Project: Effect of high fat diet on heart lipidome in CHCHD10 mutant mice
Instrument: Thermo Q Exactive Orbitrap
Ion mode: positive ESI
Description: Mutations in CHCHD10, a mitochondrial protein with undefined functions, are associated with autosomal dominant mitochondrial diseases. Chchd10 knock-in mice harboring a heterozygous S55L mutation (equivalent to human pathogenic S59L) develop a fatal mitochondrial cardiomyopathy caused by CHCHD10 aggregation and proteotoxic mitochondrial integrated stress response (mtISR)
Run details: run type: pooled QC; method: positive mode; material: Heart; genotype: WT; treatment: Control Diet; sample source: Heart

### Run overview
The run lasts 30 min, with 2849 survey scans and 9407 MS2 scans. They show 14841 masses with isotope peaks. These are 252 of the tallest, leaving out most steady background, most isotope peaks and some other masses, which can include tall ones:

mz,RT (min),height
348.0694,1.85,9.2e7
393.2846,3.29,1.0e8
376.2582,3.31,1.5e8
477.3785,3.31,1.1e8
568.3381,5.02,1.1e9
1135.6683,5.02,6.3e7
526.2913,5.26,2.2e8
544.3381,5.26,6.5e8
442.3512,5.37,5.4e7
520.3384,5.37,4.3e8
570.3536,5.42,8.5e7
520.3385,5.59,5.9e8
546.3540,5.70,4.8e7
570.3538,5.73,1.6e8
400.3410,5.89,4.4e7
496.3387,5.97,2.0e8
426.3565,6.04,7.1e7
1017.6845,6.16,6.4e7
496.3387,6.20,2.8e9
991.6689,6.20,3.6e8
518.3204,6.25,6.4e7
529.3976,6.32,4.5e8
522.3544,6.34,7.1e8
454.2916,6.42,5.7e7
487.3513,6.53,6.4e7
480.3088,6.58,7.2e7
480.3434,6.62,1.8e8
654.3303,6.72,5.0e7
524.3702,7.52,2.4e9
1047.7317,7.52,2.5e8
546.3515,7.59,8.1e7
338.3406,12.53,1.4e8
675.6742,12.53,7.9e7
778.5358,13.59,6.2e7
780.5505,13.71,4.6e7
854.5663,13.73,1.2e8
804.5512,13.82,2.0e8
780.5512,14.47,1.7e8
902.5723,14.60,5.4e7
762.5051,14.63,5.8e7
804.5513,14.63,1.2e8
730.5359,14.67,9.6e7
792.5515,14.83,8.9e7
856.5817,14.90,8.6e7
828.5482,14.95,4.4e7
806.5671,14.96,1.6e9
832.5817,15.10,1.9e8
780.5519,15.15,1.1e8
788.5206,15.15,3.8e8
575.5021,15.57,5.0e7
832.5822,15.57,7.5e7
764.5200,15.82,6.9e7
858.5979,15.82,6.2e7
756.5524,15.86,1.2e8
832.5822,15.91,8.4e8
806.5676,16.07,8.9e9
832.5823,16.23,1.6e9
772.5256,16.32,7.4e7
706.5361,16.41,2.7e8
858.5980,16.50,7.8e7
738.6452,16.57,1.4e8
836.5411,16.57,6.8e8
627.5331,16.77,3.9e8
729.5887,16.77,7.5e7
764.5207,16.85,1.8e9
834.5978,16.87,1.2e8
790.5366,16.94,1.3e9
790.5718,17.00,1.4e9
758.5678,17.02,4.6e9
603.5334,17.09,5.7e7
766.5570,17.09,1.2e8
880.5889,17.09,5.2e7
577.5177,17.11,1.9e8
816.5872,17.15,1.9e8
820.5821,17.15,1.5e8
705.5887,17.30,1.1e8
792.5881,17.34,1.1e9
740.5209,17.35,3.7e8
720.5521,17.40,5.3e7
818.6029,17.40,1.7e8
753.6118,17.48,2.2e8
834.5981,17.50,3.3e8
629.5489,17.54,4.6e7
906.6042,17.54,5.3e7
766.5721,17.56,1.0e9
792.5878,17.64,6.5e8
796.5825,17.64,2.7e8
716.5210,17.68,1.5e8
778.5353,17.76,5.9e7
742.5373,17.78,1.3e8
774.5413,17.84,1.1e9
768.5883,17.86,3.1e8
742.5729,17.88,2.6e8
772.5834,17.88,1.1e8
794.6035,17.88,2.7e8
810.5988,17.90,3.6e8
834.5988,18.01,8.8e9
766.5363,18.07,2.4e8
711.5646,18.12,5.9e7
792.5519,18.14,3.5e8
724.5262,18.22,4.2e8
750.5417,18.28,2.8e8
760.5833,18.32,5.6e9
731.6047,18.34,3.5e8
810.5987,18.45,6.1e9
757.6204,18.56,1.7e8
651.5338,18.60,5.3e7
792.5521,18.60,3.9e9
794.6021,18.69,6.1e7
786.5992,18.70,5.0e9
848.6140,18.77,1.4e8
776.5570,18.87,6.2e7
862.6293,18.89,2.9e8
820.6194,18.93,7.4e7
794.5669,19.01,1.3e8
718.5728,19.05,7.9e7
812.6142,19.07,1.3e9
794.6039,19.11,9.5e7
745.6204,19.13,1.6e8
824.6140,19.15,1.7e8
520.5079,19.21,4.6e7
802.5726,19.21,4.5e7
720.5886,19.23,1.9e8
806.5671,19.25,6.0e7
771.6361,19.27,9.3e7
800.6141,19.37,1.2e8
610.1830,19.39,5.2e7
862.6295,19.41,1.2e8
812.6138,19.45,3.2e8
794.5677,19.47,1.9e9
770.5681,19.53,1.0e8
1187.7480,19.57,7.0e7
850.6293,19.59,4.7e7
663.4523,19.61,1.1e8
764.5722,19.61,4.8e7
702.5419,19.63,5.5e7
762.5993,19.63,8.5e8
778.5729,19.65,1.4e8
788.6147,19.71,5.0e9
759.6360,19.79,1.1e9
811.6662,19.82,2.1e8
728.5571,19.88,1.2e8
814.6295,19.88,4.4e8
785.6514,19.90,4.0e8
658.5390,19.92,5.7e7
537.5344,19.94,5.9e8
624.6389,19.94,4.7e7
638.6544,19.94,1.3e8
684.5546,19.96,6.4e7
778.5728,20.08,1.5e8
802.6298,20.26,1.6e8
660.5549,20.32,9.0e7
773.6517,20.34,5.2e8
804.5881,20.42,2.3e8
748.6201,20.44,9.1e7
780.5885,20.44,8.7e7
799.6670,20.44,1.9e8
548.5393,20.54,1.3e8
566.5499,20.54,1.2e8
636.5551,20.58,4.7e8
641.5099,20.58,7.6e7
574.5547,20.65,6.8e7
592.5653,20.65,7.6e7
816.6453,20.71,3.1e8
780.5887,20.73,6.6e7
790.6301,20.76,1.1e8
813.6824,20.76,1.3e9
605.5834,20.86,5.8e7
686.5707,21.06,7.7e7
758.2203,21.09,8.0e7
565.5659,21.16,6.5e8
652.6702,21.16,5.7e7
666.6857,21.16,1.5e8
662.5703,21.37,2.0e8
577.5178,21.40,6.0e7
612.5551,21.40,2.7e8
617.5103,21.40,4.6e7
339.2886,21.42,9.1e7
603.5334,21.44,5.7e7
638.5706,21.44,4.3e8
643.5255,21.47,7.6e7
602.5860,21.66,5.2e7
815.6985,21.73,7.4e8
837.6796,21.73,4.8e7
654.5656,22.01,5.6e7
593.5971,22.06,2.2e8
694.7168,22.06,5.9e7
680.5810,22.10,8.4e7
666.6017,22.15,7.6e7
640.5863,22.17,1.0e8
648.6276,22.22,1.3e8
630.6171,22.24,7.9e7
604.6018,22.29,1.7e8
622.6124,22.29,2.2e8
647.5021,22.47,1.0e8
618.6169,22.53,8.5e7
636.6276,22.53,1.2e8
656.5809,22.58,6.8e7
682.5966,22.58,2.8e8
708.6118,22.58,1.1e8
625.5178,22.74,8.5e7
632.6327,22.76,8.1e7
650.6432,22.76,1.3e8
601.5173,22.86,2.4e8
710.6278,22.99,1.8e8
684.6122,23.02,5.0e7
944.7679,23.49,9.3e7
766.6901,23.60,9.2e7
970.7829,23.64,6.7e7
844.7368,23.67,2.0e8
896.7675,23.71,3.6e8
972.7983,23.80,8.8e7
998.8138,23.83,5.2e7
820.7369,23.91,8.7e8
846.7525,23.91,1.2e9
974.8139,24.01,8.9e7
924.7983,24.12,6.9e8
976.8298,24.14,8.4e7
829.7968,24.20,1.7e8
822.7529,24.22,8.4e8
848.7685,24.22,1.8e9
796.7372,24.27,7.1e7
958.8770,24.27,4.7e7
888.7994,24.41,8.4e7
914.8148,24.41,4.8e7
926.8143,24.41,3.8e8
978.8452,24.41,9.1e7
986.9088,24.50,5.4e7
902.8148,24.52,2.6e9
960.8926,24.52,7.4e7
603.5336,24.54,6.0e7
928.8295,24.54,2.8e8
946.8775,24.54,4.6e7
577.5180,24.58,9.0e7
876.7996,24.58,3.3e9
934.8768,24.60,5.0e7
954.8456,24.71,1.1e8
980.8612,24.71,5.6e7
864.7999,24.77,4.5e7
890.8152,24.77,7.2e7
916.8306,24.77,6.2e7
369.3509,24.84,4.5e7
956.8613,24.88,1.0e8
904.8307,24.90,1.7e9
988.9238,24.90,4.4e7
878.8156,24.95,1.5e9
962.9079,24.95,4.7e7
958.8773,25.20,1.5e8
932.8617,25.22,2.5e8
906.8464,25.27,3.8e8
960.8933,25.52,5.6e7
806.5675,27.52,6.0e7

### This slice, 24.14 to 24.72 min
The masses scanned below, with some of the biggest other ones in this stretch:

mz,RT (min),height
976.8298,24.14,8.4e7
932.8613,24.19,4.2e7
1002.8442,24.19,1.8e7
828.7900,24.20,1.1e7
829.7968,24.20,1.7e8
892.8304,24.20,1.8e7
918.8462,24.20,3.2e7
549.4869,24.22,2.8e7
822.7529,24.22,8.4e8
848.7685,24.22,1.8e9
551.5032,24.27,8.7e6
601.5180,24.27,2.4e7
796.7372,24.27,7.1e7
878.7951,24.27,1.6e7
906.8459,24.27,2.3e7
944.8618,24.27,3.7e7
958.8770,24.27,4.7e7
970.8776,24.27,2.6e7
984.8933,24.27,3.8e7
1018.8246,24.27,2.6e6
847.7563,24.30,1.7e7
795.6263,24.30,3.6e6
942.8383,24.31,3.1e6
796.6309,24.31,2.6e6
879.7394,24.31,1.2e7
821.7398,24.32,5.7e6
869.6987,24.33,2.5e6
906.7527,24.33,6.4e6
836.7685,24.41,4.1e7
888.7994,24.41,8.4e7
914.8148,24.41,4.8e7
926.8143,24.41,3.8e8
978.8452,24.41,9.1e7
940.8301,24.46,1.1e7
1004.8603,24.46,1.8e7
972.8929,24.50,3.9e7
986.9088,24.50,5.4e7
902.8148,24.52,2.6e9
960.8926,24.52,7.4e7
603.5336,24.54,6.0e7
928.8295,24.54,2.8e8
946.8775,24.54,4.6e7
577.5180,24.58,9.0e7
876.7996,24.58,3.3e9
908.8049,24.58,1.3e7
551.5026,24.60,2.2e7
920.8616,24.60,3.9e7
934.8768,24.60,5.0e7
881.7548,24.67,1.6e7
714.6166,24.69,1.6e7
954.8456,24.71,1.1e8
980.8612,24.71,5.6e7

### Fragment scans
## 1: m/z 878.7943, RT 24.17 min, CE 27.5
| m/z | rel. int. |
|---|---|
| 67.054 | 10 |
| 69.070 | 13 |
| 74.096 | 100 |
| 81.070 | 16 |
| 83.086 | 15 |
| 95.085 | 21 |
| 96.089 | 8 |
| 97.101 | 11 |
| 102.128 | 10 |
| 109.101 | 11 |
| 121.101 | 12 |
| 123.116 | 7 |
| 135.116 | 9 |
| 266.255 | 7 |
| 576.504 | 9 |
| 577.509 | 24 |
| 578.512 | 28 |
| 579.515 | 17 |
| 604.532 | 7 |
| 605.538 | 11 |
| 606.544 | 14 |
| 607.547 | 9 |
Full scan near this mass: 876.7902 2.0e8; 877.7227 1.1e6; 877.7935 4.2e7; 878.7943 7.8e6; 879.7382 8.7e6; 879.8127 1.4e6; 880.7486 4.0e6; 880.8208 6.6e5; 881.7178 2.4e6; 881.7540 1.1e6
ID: Low-mass fragments fit 135.116 C10H15+, 123.116 C9H15+, 121.101 C9H13+, 109.101 C8H13+, 102.128 C6H16N+, 97.101 C7H13+, 95.085 C7H11+, 83.086 C6H11+, 81.070 C6H9+, 74.096 C4H12N+, 69.070 C5H9+, 67.054 C5H7+. No confident formula. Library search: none.

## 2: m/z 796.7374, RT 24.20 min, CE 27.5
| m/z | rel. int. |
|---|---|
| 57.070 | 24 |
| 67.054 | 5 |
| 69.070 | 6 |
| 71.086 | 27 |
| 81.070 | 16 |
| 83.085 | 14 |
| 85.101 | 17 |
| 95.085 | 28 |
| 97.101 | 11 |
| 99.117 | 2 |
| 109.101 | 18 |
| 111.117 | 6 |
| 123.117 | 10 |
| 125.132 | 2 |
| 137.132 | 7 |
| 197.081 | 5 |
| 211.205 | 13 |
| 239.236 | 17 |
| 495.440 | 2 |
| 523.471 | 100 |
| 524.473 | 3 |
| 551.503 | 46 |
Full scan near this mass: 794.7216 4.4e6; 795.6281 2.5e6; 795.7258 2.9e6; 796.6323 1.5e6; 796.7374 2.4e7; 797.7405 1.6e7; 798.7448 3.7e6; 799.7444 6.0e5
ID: triacylglycerol; TG 46:0; C49H94O6; [M+NH4]+.
Peak assignments:
551.503 = C35H67O4+
523.471 = C33H63O4+
239.236 = C16H31O+
211.205 = C14H27O+
197.081 = C10H13O4+
137.132 = C10H17+
123.117 = C9H15+
111.117 = C8H15+
109.101 = C8H13+
97.101 = C7H13+
95.085 = C7H11+
85.101 = C6H13+
83.085 = C6H11+
81.070 = C6H9+
71.086 = C5H11+
69.070 = C5H9+
67.054 = C5H7+
57.070 = C4H9+

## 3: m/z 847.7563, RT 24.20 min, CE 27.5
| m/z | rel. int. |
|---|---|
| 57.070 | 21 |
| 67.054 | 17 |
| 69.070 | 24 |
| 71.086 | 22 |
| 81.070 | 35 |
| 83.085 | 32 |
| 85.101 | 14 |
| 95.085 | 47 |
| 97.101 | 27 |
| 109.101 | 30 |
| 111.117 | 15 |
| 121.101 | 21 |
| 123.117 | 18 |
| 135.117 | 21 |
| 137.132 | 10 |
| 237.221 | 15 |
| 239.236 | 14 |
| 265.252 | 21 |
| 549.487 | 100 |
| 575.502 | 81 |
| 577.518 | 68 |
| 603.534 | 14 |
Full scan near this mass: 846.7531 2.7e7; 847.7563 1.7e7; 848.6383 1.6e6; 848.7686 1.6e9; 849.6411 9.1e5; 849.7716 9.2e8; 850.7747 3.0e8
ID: Ion formula probably C53H100NO6+.

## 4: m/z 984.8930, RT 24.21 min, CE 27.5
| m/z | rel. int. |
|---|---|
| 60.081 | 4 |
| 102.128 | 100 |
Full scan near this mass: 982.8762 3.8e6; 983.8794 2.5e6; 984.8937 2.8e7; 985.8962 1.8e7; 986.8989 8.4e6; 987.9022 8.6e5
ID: Ion formula probably C63H118NO6+.

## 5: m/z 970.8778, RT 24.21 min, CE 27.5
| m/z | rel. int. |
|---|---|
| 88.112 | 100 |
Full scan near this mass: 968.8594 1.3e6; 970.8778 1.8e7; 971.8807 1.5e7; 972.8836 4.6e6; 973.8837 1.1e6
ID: Ion formula probably C62H116NO6+. A better scan would help confirm this.

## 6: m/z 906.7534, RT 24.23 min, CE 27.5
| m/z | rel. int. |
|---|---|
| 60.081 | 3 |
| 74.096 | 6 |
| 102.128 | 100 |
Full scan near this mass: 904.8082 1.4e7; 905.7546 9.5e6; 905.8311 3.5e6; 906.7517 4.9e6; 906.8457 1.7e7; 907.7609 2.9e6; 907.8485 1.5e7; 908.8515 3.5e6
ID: Ion formula probably C58H100NO6+. A better scan would help confirm this. The spectrum may be mixed.

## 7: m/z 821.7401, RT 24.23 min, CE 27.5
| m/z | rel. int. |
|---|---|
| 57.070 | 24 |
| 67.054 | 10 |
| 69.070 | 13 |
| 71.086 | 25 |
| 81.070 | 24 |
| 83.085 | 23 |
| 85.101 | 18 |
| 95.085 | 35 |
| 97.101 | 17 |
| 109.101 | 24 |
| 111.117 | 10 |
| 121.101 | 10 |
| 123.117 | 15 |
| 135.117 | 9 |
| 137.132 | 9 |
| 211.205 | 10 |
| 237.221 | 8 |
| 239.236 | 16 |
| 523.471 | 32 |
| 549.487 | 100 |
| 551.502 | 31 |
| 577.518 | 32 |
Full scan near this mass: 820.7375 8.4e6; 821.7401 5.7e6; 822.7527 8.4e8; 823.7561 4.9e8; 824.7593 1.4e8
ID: Ion formula probably C51H98NO6+.

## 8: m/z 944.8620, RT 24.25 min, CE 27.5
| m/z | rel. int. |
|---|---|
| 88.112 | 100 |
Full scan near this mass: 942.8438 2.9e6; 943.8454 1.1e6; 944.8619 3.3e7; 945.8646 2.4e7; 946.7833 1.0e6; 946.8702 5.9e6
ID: Ion formula probably C60H114NO6+. A better scan would help confirm this.

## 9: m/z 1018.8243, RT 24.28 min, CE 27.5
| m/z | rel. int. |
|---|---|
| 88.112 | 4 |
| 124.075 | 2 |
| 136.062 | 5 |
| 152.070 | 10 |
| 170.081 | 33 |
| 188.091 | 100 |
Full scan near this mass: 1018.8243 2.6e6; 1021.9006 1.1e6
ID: Low-mass fragments fit 170.081 C8H12NO3+, 152.070 C8H10NO2+, 136.062 C5H6N5+. No confident formula. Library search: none.

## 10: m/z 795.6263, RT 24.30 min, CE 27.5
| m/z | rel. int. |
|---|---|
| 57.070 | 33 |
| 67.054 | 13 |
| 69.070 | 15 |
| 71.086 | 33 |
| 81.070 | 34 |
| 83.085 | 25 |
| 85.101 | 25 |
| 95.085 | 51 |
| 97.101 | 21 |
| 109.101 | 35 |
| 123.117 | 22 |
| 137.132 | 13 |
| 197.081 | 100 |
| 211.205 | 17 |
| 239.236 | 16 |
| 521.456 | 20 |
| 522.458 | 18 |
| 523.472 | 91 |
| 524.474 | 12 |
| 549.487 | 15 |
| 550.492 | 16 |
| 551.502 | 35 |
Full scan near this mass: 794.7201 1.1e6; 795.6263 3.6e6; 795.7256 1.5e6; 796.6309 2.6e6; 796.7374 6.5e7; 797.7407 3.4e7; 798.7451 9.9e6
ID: Low-mass fragments fit 137.132 C10H17+, 123.117 C9H15+, 109.101 C8H13+, 97.101 C7H13+, 95.085 C7H11+, 85.101 C6H13+, 83.085 C6H11+, 81.070 C6H9+, 71.086 C5H11+, 69.070 C5H9+, 67.054 C5H7+, 57.070 C4H9+. No confident formula. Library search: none.

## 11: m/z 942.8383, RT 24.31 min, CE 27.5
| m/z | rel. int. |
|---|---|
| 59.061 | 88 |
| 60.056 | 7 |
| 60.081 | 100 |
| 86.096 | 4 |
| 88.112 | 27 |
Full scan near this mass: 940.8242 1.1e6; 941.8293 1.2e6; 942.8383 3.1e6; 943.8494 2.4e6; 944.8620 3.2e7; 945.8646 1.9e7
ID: Ion formula probably C60H110NO6+. What was isolated is the M+2 isotope of that ion.

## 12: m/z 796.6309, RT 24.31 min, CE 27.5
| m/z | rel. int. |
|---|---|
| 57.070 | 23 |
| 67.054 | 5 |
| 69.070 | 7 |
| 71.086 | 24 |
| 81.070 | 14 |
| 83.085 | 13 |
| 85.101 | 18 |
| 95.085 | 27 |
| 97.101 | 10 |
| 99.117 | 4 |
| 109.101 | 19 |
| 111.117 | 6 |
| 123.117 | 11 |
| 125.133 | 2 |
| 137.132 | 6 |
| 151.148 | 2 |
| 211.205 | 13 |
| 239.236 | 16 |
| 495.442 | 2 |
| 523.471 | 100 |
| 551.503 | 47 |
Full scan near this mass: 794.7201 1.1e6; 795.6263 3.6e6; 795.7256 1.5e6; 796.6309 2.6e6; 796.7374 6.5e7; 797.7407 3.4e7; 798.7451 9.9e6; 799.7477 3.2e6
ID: Low-mass fragments fit 137.132 C10H17+, 123.117 C9H15+, 111.117 C8H15+, 109.101 C8H13+, 97.101 C7H13+, 95.085 C7H11+, 85.101 C6H13+, 83.085 C6H11+, 81.070 C6H9+, 71.086 C5H11+, 69.070 C5H9+, 57.070 C4H9+. No confident formula. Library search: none. The spectrum may be mixed.

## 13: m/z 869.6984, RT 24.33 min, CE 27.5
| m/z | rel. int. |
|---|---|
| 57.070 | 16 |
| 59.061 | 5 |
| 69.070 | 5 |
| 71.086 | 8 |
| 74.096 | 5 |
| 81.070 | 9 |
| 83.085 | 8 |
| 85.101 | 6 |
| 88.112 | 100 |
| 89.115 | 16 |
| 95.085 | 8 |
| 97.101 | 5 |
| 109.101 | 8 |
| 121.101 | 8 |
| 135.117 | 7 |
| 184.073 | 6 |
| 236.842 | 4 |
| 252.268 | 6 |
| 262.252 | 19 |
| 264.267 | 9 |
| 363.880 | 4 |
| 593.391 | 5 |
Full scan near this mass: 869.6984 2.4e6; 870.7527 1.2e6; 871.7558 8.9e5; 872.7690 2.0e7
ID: Ion formula C53H98KO6+; adduct and structure open. Another ion of the same compound would help confirm this. Much of the strong signal is not assigned to this ion.

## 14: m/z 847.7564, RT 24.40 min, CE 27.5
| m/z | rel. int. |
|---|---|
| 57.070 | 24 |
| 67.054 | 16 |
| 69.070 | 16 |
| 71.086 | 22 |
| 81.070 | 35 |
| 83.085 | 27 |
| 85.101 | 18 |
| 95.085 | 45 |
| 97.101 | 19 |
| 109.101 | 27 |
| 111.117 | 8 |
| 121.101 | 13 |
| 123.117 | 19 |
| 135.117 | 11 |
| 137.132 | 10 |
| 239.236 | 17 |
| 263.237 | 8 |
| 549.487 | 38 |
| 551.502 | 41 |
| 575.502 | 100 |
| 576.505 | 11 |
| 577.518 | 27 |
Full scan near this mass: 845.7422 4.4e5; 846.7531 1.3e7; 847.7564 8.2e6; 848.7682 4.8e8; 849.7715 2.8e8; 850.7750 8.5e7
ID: Ion formula probably C53H100NO6+.

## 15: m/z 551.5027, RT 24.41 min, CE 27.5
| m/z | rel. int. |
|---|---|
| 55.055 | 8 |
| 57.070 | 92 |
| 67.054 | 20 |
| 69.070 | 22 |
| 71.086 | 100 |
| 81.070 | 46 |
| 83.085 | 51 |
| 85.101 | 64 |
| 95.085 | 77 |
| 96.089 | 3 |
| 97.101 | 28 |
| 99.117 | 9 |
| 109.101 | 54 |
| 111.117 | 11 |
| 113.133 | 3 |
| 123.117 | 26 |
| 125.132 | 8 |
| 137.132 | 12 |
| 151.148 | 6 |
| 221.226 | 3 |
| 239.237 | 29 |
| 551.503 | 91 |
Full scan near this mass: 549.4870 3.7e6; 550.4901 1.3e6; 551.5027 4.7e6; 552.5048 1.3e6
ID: This mass peaks at the same time as that of scan 2, whose fragments include this mass, so it may be a piece broken off in the ion source. From this scan alone: Ion formula C35H67O4+; adduct and structure open. Likely class: Glycerolipids.
Peak assignments:
551.503 = C35H67O4+ (precursor)
239.237 = C16H31O+
151.148 = C11H19+
137.132 = C10H17+
125.132 = C9H17+
123.117 = C9H15+
111.117 = C8H15+
109.101 = C8H13+
99.117 = C7H15+
97.101 = C7H13+
95.085 = C7H11+
85.101 = C6H13+
83.085 = C6H11+
81.070 = C6H9+
71.086 = C5H11+
69.070 = C5H9+
67.054 = C5H7+
57.070 = C4H9+
55.055 = C4H7+

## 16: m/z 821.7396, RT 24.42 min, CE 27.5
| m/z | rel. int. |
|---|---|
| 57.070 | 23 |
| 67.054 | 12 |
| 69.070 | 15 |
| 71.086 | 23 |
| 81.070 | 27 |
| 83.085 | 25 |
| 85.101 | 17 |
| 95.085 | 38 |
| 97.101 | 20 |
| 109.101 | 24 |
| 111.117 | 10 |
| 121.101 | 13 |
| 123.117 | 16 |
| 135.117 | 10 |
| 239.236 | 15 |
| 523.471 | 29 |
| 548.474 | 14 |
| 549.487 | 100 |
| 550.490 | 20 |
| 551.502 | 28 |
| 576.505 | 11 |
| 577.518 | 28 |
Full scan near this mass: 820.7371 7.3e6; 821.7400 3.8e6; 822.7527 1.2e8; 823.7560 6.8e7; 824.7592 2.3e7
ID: Ion formula probably C51H98NO6+.

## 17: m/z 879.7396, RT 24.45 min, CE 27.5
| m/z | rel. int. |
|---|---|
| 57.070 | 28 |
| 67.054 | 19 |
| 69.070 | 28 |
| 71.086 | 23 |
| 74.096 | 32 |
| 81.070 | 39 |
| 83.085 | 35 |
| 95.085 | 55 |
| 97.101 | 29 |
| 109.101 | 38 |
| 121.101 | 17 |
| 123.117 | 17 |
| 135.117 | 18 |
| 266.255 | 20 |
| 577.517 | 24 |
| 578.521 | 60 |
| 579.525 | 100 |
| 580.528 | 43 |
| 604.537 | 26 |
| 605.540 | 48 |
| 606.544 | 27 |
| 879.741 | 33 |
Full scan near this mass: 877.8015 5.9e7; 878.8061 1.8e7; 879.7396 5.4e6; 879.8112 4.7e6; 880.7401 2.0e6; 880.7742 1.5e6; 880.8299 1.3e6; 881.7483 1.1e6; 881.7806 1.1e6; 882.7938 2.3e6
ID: Ion formula C55H100NaO6+; adduct and structure open. A better scan would help confirm this.
Peak assignments:
879.741 = C55H100NaO6+ (precursor)
135.117 = C10H15+
123.117 = C9H15+
121.101 = C9H13+
109.101 = C8H13+
97.101 = C7H13+
95.085 = C7H11+
83.085 = C6H11+
81.070 = C6H9+
71.086 = C5H11+
69.070 = C5H9+
67.054 = C5H7+
57.070 = C4H9+

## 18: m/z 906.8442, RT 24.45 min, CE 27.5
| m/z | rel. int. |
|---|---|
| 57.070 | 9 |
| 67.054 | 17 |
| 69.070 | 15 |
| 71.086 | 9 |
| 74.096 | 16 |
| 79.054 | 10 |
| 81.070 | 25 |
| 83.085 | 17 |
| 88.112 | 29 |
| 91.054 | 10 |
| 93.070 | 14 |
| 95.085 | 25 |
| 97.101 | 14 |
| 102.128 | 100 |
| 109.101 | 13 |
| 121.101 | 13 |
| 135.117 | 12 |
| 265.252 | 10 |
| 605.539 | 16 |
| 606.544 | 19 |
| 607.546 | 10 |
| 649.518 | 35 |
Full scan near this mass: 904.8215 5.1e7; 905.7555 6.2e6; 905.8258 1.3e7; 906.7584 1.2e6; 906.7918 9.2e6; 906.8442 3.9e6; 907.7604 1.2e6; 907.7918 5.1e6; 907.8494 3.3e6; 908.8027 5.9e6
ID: Ion formula probably C57H112NO6+. A better scan would help confirm this. The spectrum may be mixed.
Peak assignments:
606.544 = C38H72NO4+
605.539 = C38H71NO4+•
265.252 = C18H33O+
135.117 = C10H15+
121.101 = C9H13+
109.101 = C8H13+
97.101 = C7H13+
95.085 = C7H11+
93.070 = C7H9+
91.054 = C7H7+
83.085 = C6H11+
81.070 = C6H9+
79.054 = C6H7+
71.086 = C5H11+
69.070 = C5H9+
67.054 = C5H7+
57.070 = C4H9+

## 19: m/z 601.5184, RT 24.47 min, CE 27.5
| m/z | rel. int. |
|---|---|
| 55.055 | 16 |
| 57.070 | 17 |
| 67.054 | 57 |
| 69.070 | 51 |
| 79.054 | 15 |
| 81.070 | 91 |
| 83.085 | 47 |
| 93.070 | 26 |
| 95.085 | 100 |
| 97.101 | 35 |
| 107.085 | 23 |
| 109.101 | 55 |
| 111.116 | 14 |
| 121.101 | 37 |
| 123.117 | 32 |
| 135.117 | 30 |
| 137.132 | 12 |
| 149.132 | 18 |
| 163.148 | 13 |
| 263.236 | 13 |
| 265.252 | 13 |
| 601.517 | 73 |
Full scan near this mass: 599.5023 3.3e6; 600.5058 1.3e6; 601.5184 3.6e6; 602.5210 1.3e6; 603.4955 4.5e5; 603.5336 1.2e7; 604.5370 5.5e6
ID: Ion formula C39H69O4+; adduct and structure open.
Peak assignments:
601.517 = C39H69O4+ (precursor)
265.252 = C18H33O+
263.236 = C18H31O+
163.148 = C12H19+
149.132 = C11H17+
137.132 = C10H17+
135.117 = C10H15+
123.117 = C9H15+
121.101 = C9H13+
111.116 = C8H15+
109.101 = C8H13+
107.085 = C8H11+
97.101 = C7H13+
95.085 = C7H11+
93.070 = C7H9+
83.085 = C6H11+
81.070 = C6H9+
79.054 = C6H7+
69.070 = C5H9+
67.054 = C5H7+
57.070 = C4H9+
55.055 = C4H7+

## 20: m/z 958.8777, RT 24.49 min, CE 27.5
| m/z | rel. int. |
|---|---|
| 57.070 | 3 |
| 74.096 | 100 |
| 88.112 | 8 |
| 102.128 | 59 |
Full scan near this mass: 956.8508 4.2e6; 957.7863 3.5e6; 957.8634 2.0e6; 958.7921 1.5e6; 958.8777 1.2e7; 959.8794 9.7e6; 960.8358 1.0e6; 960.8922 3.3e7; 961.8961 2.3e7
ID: Ion formula probably C61H116NO6+.

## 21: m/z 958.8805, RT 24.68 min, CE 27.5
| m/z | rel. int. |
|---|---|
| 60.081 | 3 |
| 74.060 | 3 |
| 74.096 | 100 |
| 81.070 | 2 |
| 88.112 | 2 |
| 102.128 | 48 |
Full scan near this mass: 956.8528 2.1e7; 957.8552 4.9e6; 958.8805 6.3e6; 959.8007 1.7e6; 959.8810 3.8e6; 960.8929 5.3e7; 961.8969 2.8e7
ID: Ion formula probably C61H116NO6+.

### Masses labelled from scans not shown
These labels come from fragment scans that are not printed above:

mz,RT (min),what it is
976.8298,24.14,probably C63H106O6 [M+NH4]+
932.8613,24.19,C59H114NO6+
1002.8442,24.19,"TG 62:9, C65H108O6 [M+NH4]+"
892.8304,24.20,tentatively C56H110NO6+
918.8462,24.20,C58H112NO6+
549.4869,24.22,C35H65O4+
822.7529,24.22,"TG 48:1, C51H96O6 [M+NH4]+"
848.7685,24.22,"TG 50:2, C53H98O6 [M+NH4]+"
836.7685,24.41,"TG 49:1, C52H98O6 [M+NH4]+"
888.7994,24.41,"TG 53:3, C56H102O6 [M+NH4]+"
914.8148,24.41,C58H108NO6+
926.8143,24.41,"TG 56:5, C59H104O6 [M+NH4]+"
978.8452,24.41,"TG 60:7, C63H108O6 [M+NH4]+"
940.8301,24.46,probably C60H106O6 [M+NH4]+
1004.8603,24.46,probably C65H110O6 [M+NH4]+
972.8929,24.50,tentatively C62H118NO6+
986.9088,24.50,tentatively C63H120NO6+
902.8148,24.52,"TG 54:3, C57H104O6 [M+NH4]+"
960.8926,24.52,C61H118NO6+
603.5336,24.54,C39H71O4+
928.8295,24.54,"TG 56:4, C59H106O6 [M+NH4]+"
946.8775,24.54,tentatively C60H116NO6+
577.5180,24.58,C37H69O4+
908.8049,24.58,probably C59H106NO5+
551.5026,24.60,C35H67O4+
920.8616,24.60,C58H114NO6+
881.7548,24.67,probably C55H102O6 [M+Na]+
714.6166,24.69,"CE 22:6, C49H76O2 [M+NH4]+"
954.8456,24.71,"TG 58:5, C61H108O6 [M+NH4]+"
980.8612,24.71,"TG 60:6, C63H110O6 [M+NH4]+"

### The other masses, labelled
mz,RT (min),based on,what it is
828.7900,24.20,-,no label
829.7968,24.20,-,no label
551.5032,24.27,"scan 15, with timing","C35H67O4+, probably an in-source fragment of the molecule that gives 796.7372 (TG 46:0)"
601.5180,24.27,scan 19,C39H69O4+
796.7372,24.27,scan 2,"TG 46:0, C49H94O6 [M+NH4]+"
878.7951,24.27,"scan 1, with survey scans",probably an isotope peak of 874.7839
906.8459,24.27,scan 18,tentatively C57H112NO6+ (the spectrum may be mixed)
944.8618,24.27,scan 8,tentatively C60H114NO6+
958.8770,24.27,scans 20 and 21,tentatively C61H116NO6+
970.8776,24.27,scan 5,tentatively C62H116NO6+
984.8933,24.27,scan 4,tentatively C63H118NO6+
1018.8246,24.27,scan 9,no label
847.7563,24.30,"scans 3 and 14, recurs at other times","perhaps an isotope peak of C53H100NO6+ (perhaps background, or a peak's tail)"
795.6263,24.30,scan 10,no label
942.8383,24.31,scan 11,perhaps an isotope peak of C60H110NO6+
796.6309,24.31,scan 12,no label
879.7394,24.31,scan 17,probably C55H100NaO6+
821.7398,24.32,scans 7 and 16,perhaps an isotope peak of C51H98NO6+
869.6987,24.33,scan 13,probably C53H98KO6+ (the spectrum may be mixed)
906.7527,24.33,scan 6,tentatively C58H100NO6+ (the spectrum may be mixed)
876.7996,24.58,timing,probably [M+NH4]+ of the molecule that gives 881.7548 (C55H102O6)
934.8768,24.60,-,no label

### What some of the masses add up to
- At 24.27 min, 2 masses probably come from one molecule, TG 46:0 (C49H94O6): 796.7372 [M+NH4]+ and 551.5032 fragment.
- At 24.67 min, 2 masses probably come from one molecule, C55H102O6: 881.7548 [M+Na]+ and 876.7996 [M+NH4]+.